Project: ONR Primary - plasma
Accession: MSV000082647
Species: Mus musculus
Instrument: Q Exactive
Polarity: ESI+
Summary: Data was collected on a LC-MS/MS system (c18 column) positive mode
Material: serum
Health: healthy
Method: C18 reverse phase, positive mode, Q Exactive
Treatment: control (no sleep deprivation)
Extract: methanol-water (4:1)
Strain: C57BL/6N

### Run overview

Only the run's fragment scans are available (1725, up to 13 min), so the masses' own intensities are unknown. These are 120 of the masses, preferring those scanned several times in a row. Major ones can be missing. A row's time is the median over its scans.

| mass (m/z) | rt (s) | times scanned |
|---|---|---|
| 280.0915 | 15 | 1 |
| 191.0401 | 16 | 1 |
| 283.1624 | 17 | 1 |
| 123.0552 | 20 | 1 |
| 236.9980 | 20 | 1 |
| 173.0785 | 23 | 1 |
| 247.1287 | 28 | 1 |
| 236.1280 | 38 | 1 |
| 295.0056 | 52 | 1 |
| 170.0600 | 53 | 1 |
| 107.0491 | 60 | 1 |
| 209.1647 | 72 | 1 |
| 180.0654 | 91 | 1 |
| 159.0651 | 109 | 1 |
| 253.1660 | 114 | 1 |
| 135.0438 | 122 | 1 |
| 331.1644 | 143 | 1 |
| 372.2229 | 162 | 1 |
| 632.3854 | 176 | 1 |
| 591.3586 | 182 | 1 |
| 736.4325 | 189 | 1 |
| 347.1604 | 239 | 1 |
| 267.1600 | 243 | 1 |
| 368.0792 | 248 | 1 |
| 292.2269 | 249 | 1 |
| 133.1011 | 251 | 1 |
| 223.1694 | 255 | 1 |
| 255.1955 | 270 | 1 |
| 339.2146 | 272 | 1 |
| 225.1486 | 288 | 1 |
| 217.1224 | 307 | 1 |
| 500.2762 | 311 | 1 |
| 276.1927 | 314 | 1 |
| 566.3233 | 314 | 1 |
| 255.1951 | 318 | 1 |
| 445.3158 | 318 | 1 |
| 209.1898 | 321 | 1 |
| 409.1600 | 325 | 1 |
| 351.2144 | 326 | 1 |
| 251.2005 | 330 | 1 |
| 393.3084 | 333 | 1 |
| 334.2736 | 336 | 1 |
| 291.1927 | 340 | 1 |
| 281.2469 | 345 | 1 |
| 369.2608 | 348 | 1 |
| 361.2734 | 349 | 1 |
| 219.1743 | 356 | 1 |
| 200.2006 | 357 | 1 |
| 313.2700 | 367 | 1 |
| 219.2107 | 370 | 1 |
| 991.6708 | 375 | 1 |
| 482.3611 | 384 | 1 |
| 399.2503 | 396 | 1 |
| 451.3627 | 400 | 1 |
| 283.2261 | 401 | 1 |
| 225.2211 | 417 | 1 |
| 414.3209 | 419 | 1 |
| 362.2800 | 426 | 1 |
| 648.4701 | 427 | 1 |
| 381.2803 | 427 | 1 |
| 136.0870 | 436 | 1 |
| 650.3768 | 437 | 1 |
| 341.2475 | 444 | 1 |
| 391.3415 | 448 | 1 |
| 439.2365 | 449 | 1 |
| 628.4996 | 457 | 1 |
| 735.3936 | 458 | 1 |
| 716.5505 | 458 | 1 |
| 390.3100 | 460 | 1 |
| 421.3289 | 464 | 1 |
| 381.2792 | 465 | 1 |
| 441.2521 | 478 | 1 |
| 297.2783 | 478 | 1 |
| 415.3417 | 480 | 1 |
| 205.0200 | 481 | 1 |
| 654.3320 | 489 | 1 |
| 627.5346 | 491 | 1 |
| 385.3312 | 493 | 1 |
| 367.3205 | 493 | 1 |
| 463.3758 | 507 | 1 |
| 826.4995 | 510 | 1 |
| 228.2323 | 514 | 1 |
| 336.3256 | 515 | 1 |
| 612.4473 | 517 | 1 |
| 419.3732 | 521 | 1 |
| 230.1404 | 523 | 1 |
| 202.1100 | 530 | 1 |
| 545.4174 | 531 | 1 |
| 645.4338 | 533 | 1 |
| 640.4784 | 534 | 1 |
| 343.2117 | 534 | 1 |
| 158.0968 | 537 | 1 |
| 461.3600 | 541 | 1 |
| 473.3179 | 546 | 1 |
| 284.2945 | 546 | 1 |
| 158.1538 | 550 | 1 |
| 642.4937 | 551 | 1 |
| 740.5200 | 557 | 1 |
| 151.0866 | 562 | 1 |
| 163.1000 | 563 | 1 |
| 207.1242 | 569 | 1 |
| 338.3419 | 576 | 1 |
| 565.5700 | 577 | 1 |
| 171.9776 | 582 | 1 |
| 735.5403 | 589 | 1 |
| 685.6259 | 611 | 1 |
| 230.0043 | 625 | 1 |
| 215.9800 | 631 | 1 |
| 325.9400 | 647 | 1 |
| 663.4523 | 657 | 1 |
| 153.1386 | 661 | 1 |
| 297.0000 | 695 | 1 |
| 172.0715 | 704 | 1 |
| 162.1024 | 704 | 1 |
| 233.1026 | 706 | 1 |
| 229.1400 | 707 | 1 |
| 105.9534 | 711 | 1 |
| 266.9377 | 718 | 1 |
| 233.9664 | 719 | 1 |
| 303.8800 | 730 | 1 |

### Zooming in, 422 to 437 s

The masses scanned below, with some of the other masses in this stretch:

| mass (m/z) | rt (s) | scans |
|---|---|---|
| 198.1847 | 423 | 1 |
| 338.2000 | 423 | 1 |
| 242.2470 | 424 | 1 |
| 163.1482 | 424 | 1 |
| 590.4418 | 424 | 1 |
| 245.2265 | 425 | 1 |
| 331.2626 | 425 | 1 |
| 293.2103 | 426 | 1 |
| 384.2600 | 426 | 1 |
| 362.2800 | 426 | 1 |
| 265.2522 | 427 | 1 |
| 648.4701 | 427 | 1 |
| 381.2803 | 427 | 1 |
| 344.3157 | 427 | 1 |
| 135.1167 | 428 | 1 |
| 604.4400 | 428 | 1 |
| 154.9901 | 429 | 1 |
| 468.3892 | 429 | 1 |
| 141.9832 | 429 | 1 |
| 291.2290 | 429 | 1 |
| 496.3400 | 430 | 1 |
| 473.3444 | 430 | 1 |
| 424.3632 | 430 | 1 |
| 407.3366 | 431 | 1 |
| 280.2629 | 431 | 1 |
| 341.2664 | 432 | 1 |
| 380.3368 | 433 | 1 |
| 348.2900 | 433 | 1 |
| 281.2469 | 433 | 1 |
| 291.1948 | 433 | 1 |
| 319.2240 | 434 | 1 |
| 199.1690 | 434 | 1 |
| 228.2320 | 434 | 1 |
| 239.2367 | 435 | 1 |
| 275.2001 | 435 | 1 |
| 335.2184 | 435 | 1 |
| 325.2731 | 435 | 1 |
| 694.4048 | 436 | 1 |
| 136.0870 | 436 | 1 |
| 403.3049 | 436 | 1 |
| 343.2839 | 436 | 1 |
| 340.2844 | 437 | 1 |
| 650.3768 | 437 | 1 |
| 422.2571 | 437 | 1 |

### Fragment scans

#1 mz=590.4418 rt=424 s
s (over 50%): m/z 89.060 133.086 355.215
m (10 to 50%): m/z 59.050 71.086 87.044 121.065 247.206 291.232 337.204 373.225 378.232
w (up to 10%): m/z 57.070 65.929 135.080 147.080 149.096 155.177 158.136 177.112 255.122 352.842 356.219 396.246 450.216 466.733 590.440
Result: Best ion formula, uncertain: C35H60NO6+. This spectrum alone may not be enough to confirm it.
Annotated peaks:
- 57.070 C4H9+
- 59.050 C3H7O+
- 71.086 C5H11+
- 87.044 C4H7O2+
- 121.065 C8H9O+
- 135.080 C9H11O+
- 147.080 C10H11O+
- 149.096 C10H13O+
- 247.206 C17H27O+
- 255.122 C13H19O5+
- 291.232 C19H31O2+
- 373.225 C22H31NO4+•
- 590.440 precursor

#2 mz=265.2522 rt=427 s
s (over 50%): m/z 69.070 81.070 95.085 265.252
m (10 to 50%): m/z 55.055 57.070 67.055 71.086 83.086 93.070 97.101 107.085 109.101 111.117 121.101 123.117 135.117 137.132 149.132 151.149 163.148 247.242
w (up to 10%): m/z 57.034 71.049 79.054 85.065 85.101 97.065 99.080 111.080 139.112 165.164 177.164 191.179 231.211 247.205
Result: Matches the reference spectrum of FA 18:1: C18H34O2, ion [M+H-H2O]+.
Annotated peaks:
- 55.055 C4H7+
- 57.034 C3H5O+
- 57.070 C4H9+
- 67.055 C5H7+ loss of C13H26O
- 69.070 C5H9+ loss of C13H24O
- 71.049 C4H7O+ loss of C14H26
- 71.086 C5H11+ loss of C13H22O
- 79.054 C6H7+ loss of C12H26O
- 81.070 C6H9+ loss of C12H24O
- 83.086 C6H11+ loss of C12H22O
- 85.065 C5H9O+ loss of C13H24
- 85.101 C6H13+ loss of C12H20O
- 93.070 C7H9+ loss of C11H24O
- 95.085 C7H11+ loss of C11H22O
- 97.065 C6H9O+ loss of C12H24
- 97.101 C7H13+ loss of C11H20O
- 99.080 C6H11O+ loss of C12H22
- 107.085 C8H11+ loss of C10H22O
- 109.101 C8H13+ loss of C10H20O
- 111.080 C7H11O+ loss of C11H22
- 111.117 C8H15+ loss of C10H18O
- 121.101 C9H13+ loss of C9H20O
- 123.117 C9H15+ loss of C9H18O
- 135.117 C10H15+ loss of C8H18O
- 137.132 C10H17+ loss of C8H16O
- 139.112 C9H15O+ loss of C9H18
- 149.132 C11H17+ loss of C7H16O
- 151.149 C11H19+ loss of C7H14O
- 163.148 C12H19+ loss of C6H14O
- 165.164 C12H21+ loss of C6H12O
- 177.164 C13H21+ loss of C5H12O
- 191.179 C14H23+ loss of C4H10O
- 247.242 C18H31+ loss of H2O
- 265.252 precursor

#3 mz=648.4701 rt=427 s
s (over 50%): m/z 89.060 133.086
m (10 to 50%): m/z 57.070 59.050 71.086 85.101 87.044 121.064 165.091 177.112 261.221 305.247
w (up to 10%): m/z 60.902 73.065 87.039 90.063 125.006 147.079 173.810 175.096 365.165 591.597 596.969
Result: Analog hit: Nonoxynol-9 | CCCCCCCCCc1ccc(OCCOCCOCCOCCOCCOCCOCCOCCOCCO)cc1 | [M+NH4]+ | delta +14.0157 | +CH2. That gives C34H62O10 ([M+NH4]+). Suggests one more CH2 (methylated form or homolog). The formula is firmer than the structure.
Annotated peaks:
- 57.070 C4H9+
- 71.086 C5H11+
- 85.101 C6H13+
- 87.044 C4H7O2+
- 121.064 C8H9O+
- 147.079 C10H11O+
- 165.091 C10H13O2+
- 175.096 C8H15O4+
- 261.221 C18H29O+
- 305.247 C20H33O2+

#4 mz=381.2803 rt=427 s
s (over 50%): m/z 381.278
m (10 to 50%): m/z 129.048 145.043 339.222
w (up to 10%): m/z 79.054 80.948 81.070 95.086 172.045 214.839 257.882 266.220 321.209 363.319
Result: Low-mass fragments fit 95.086 C7H11+, 81.070 C6H9+, 79.054 C6H7+.

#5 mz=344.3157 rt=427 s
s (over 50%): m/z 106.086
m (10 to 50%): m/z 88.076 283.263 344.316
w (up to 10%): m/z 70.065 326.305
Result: Likely N,N-bis(2-hydroxyethyl)hexadecanamide, CCCCCCCCCCCCCCCC(=O)N(CCO)CCO or a close isomer (C20H41NO3, [M+H]+).
Annotated peaks:
- 70.065 C4H8N+
- 88.076 C4H10NO+
- 106.086 C4H12NO2+
- 283.263 C18H35O2+ loss of C2H7NO
- 344.316 precursor

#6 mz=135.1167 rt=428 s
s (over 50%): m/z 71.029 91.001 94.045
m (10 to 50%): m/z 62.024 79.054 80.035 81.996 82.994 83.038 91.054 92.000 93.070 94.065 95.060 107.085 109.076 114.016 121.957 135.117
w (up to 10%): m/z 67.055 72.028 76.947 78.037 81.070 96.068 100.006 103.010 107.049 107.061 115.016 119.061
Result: Ion formula C10H15+; adduct and structure open. Much of the strong signal is not assigned to this ion.

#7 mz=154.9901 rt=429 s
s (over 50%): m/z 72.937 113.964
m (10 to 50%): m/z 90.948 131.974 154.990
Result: Reads as inorganic or metal-containing ion.

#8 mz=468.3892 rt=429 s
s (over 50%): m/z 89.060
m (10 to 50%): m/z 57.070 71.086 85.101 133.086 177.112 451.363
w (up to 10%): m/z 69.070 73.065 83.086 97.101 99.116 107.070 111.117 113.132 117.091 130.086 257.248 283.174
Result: [M+NH4]+ of C24H50O7; a weak lead is Hexaethylene glycol monododecyl ether, CCCCCCCCCCCCOCCOCCOCCOCCOCCOCCO or something close to it.
Annotated peaks:
- 57.070 C4H9+
- 71.086 C5H11+
- 73.065 C4H9O+
- 85.101 C6H13+
- 257.248 C16H33O2+
- 283.174 C12H27O7+ loss of C12H27N
- 451.363 C24H51O7+ loss of NH3

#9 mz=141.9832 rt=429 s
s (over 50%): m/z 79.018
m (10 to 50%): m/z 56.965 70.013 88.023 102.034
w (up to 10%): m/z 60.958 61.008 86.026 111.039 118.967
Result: Low-mass fragments fit 79.018 C5H3O+.

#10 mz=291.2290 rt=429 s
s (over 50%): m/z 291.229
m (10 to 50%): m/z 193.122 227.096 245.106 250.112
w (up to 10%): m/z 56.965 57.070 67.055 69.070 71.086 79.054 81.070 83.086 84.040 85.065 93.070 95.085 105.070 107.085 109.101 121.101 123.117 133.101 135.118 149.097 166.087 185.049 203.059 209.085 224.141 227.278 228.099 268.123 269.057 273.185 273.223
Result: Best ion formula, uncertain: C17H32NaO2+.

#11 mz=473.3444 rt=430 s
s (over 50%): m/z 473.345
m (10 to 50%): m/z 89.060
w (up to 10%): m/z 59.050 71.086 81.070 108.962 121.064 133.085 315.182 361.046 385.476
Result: Comes out with scan 8, and together they fit one molecule, C24H50O7, as [M+NH4]+ there and [M+Na]+ here. [M+Na]+ of C24H50O7; a weak lead is Hexaethylene glycol monododecyl ether, CCCCCCCCCCCCOCCOCCOCCOCCOCCOCCO or something close to it.
Annotated peaks:
- 59.050 C3H7O+
- 71.086 C5H11+
- 81.070 C6H9+
- 121.064 C8H9O+
- 473.345 precursor

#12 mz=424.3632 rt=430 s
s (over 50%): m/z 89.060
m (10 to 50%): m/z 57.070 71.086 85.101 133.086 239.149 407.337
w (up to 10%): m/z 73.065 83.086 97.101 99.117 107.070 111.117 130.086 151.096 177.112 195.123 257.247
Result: [M+NH4]+ of C22H46O6; a weak lead is Laureth-5, CCCCCCCCCCCCOCCOCCOCCOCCOCCO or something close to it.
Annotated peaks:
- 57.070 C4H9+
- 71.086 C5H11+
- 73.065 C4H9O+
- 85.101 C6H13+
- 239.149 C10H23O6+ loss of C12H27N
- 407.337 C22H47O6+ loss of NH3

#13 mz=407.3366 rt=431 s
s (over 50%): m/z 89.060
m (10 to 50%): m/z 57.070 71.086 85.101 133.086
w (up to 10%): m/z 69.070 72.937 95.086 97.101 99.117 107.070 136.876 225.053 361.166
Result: Elutes with scan 12, and together they fit one molecule, C22H46O6, as [M+NH4]+ there and [M+H]+ here. [M+H]+ of C22H46O6. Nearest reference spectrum Laureth-5, O(CCOCCOCCO)CCOCCOCCCCCCCCCCCC; the fit is partial, so an isomer is as likely. Chain isomers are possible.
Annotated peaks:
- 57.070 C4H9+
- 69.070 C5H9+
- 71.086 C5H11+
- 85.101 C6H13+
- 97.101 C7H13+
- 99.117 C7H15+

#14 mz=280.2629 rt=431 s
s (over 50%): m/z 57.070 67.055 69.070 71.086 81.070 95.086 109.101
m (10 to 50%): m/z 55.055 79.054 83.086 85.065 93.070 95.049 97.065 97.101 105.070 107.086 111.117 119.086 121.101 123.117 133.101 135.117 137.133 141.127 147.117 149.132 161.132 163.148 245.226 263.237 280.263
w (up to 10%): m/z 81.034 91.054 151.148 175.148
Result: Ion formula C18H34NO+; adduct and structure open. Likely class: Fatty Acyls.
Annotated peaks:
- 55.055 C4H7+
- 57.070 C4H9+
- 67.055 C5H7+
- 69.070 C5H9+
- 71.086 C5H11+
- 79.054 C6H7+
- 81.034 C5H5O+ loss of C13H29N
- 81.070 C6H9+ loss of C12H25NO
- 83.086 C6H11+ loss of C12H23NO
- 85.065 C5H9O+ loss of C13H25N
- 91.054 C7H7+
- 93.070 C7H9+ loss of C11H25NO
- 95.049 C6H7O+ loss of C12H27N
- 95.086 C7H11+ loss of C11H23NO
- 97.065 C6H9O+ loss of C12H25N
- 97.101 C7H13+ loss of C11H21NO
- 105.070 C8H9+
- 107.086 C8H11+ loss of C10H23NO
- 109.101 C8H13+ loss of C10H21NO
- 111.117 C8H15+ loss of C10H19NO
- 119.086 C9H11+
- 121.101 C9H13+ loss of C9H21NO
- 123.117 C9H15+ loss of C9H19NO
- 133.101 C10H13+
- 135.117 C10H15+ loss of C8H19NO
- 137.133 C10H17+ loss of C8H17NO
- 141.127 C9H17O+ loss of C9H17N
- 147.117 C11H15+
- 149.132 C11H17+ loss of C7H17NO
- 151.148 C11H19+ loss of C7H15NO
- 163.148 C12H19+ loss of C6H15NO
- 245.226 C18H29+ loss of H2O + NH3
- 263.237 C18H31O+ loss of NH3
- 280.263 precursor

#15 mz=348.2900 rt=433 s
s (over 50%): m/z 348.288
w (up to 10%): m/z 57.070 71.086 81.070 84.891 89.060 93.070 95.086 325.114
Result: Ion formula C22H38NO2+; adduct and structure open.
Annotated peaks:
- 57.070 C4H9+
- 71.086 C5H11+
- 81.070 C6H9+
- 93.070 C7H9+
- 95.086 C7H11+
- 348.288 precursor

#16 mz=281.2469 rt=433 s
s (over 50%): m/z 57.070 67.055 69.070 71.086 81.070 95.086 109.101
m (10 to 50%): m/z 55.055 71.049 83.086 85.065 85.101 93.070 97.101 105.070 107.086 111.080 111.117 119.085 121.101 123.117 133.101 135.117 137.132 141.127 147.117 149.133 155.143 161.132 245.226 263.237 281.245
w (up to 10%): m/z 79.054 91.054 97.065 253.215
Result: Ion formula C18H33O2+; adduct and structure open.
Annotated peaks:
- 55.055 C4H7+
- 57.070 C4H9+
- 67.055 C5H7+
- 69.070 C5H9+
- 71.049 C4H7O+
- 71.086 C5H11+
- 79.054 C6H7+
- 81.070 C6H9+
- 83.086 C6H11+ loss of C12H22O2
- 85.065 C5H9O+ loss of C13H24O
- 85.101 C6H13+ loss of C12H20O2
- 91.054 C7H7+
- 93.070 C7H9+ loss of C11H24O2
- 95.086 C7H11+ loss of C11H22O2
- 97.065 C6H9O+ loss of C12H24O
- 97.101 C7H13+ loss of C11H20O2
- 105.070 C8H9+
- 107.086 C8H11+ loss of C10H22O2
- 109.101 C8H13+ loss of C10H20O2
- 111.080 C7H11O+ loss of C11H22O
- 111.117 C8H15+ loss of C10H18O2
- 119.085 C9H11+
- 121.101 C9H13+ loss of C9H20O2
- 123.117 C9H15+ loss of C9H18O2
- 133.101 C10H13+
- 135.117 C10H15+ loss of C8H18O2
- 137.132 C10H17+ loss of C8H16O2
- 141.127 C9H17O+ loss of C9H16O
- 147.117 C11H15+
- 149.133 C11H17+ loss of C7H16O2
- 155.143 C10H19O+ loss of C8H14O
- 245.226 C18H29+ loss of 2 H2O
- 253.215 C16H29O2+ loss of C2H4
- 263.237 C18H31O+ loss of H2O
- 281.245 precursor

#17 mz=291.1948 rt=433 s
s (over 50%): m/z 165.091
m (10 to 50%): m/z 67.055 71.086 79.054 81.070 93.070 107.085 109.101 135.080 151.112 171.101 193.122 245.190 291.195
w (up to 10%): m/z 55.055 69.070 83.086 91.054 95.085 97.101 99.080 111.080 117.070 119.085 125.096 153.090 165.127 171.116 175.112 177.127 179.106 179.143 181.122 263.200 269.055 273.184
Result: Ion formula C18H27O3+; adduct and structure open.
Annotated peaks:
- 55.055 C4H7+
- 67.055 C5H7+
- 71.086 C5H11+
- 79.054 C6H7+
- 81.070 C6H9+
- 83.086 C6H11+
- 91.054 C7H7+
- 93.070 C7H9+ loss of C11H18O3
- 95.085 C7H11+ loss of C11H16O3
- 97.101 C7H13+ loss of C11H14O3
- 99.080 C6H11O+ loss of C12H16O2
- 107.085 C8H11+ loss of C10H16O3
- 109.101 C8H13+ loss of C10H14O3
- 119.085 C9H11+ loss of C9H16O3
- 125.096 C8H13O+ loss of C10H14O2
- 135.080 C9H11O+ loss of C9H16O2
- 151.112 C10H15O+ loss of C8H12O2
- 153.090 C9H13O2+ loss of C9H14O
- 165.091 C10H13O2+ loss of C8H14O
- 171.101 C9H15O3+ loss of C9H12
- 177.127 C12H17O+ loss of C6H10O2
- 193.122 C12H17O2+ loss of C6H10O
- 245.190 C17H25O+ loss of CH2O2
- 263.200 C17H27O2+ loss of CO
- 273.184 C18H25O2+ loss of H2O
- 291.195 precursor

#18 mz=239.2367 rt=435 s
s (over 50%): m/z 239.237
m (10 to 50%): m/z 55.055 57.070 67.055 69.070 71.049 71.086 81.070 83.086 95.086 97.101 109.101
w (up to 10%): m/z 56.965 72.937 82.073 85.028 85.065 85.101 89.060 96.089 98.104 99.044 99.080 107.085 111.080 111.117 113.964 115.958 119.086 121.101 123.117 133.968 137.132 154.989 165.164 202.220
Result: Ion formula C16H31O+; adduct and structure open. Likely class: Fatty Acyls.
Annotated peaks:
- 55.055 C4H7+ loss of C12H24O
- 57.070 C4H9+ loss of C12H22O
- 67.055 C5H7+ loss of C11H24O
- 69.070 C5H9+ loss of C11H22O
- 71.049 C4H7O+ loss of C12H24
- 71.086 C5H11+ loss of C11H20O
- 81.070 C6H9+ loss of C10H22O
- 83.086 C6H11+ loss of C10H20O
- 85.101 C6H13+ loss of C10H18O
- 95.086 C7H11+ loss of C9H20O
- 97.101 C7H13+ loss of C9H18O
- 109.101 C8H13+ loss of C8H18O
- 111.117 C8H15+ loss of C8H16O
- 123.117 C9H15+ loss of C7H16O
- 239.237 precursor

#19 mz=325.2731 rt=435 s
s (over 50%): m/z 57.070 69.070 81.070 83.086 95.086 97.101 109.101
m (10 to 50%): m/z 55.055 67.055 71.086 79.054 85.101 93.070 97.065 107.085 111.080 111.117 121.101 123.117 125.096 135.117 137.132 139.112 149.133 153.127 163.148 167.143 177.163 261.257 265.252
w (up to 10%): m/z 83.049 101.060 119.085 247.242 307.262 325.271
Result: Ion formula C20H37O3+; adduct and structure open.
Annotated peaks:
- 55.055 C4H7+
- 57.070 C4H9+
- 67.055 C5H7+
- 69.070 C5H9+
- 71.086 C5H11+
- 79.054 C6H7+
- 81.070 C6H9+
- 83.049 C5H7O+
- 83.086 C6H11+
- 85.101 C6H13+
- 93.070 C7H9+
- 95.086 C7H11+
- 97.065 C6H9O+
- 97.101 C7H13+
- 101.060 C5H9O2+
- 107.085 C8H11+
- 109.101 C8H13+
- 111.080 C7H11O+
- 111.117 C8H15+
- 119.085 C9H11+
- 121.101 C9H13+
- 123.117 C9H15+
- 125.096 C8H13O+
- 135.117 C10H15+ loss of C10H22O3
- 137.132 C10H17+ loss of C10H20O3
- 139.112 C9H15O+ loss of C11H22O2
- 149.133 C11H17+ loss of C9H20O3
- 153.127 C10H17O+ loss of C10H20O2
- 163.148 C12H19+ loss of C8H18O3
- 167.143 C11H19O+ loss of C9H18O2
- 177.163 C13H21+ loss of C7H16O3
- 247.242 C18H31+ loss of C2H6O3
- 261.257 C19H33+ loss of CH2O2 + H2O
- 265.252 C18H33O+ loss of C2H4O2
- 307.262 C20H35O2+ loss of H2O
- 325.271 precursor

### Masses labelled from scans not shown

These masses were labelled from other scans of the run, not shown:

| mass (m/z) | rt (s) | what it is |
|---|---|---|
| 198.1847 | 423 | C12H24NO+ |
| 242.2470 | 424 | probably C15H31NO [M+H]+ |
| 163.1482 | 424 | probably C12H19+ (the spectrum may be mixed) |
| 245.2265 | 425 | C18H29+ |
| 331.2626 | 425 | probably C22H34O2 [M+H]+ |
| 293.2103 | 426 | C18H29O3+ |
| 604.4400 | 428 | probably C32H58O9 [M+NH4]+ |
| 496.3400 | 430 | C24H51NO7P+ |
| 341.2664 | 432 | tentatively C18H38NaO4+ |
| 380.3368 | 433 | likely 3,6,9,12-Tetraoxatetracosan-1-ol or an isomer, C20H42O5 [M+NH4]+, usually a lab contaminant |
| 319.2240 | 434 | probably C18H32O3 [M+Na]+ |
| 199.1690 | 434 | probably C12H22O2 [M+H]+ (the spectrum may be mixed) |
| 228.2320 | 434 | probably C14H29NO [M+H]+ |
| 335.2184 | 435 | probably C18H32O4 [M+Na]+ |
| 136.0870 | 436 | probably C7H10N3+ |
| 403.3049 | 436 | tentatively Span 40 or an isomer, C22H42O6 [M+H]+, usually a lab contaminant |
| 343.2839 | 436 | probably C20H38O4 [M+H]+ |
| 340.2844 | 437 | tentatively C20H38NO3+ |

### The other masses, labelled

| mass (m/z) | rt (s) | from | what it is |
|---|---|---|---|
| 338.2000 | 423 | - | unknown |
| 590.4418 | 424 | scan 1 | tentatively C35H60NO6+ |
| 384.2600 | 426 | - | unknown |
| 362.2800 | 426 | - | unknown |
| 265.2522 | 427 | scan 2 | putatively FA 18:1, C18H34O2 [M+H-H2O]+ |
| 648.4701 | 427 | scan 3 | probably C34H62O10 [M+NH4]+ |
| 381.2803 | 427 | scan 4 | unknown |
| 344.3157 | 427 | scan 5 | likely N,N-bis(2-hydroxyethyl)hexadecanamide or an isomer, C20H41NO3 [M+H]+, usually a lab contaminant |
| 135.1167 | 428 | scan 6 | probably C10H15+ (the spectrum may be mixed) |
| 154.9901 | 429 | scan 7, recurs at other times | probably an inorganic or metal-containing ion (perhaps background, or a peak's tail) |
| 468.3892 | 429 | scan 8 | tentatively Hexaethylene glycol monododecyl ether or an isomer, C24H50O7 [M+NH4]+, usually a lab contaminant |
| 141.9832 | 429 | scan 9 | unknown |
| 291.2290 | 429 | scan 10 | tentatively C17H32NaO2+ |
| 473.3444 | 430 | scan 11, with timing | probably [M+Na]+ of the molecule that gives 468.3892 (tentatively Hexaethylene glycol monododecyl ether or an isomer), usually a lab contaminant |
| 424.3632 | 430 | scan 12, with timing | probably [M+NH4]+ of the molecule that gives 407.3366 (tentatively Laureth-5 or an isomer), usually a lab contaminant |
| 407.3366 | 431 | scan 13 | tentatively Laureth-5 or an isomer, C22H46O6 [M+H]+, usually a lab contaminant |
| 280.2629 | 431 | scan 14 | C18H34NO+ |
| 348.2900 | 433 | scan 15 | C22H38NO2+ |
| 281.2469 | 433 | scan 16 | C18H33O2+ |
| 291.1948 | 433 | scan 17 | C18H27O3+ |
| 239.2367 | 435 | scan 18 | C16H31O+ |
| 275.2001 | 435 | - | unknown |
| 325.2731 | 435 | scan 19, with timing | probably [M+H-H2O]+ of the molecule that gives 343.2839 (C20H38O4) |
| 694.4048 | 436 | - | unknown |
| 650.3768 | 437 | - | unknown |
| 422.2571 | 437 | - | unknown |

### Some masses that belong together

- At 429 s, 2 masses probably come from one molecule, tentatively Hexaethylene glycol monododecyl ether or an isomer (C24H50O7), usually a lab contaminant: 468.3892 [M+NH4]+ and 473.3444 [M+Na]+.
- At 431 s, 2 masses probably come from one molecule, tentatively Laureth-5 or an isomer (C22H46O6), usually a lab contaminant: 407.3366 [M+H]+ and 424.3632 [M+NH4]+.
- At 436 s, 2 masses probably come from one molecule, C20H38O4: 343.2839 [M+H]+ and 325.2731 [M+H-H2O]+.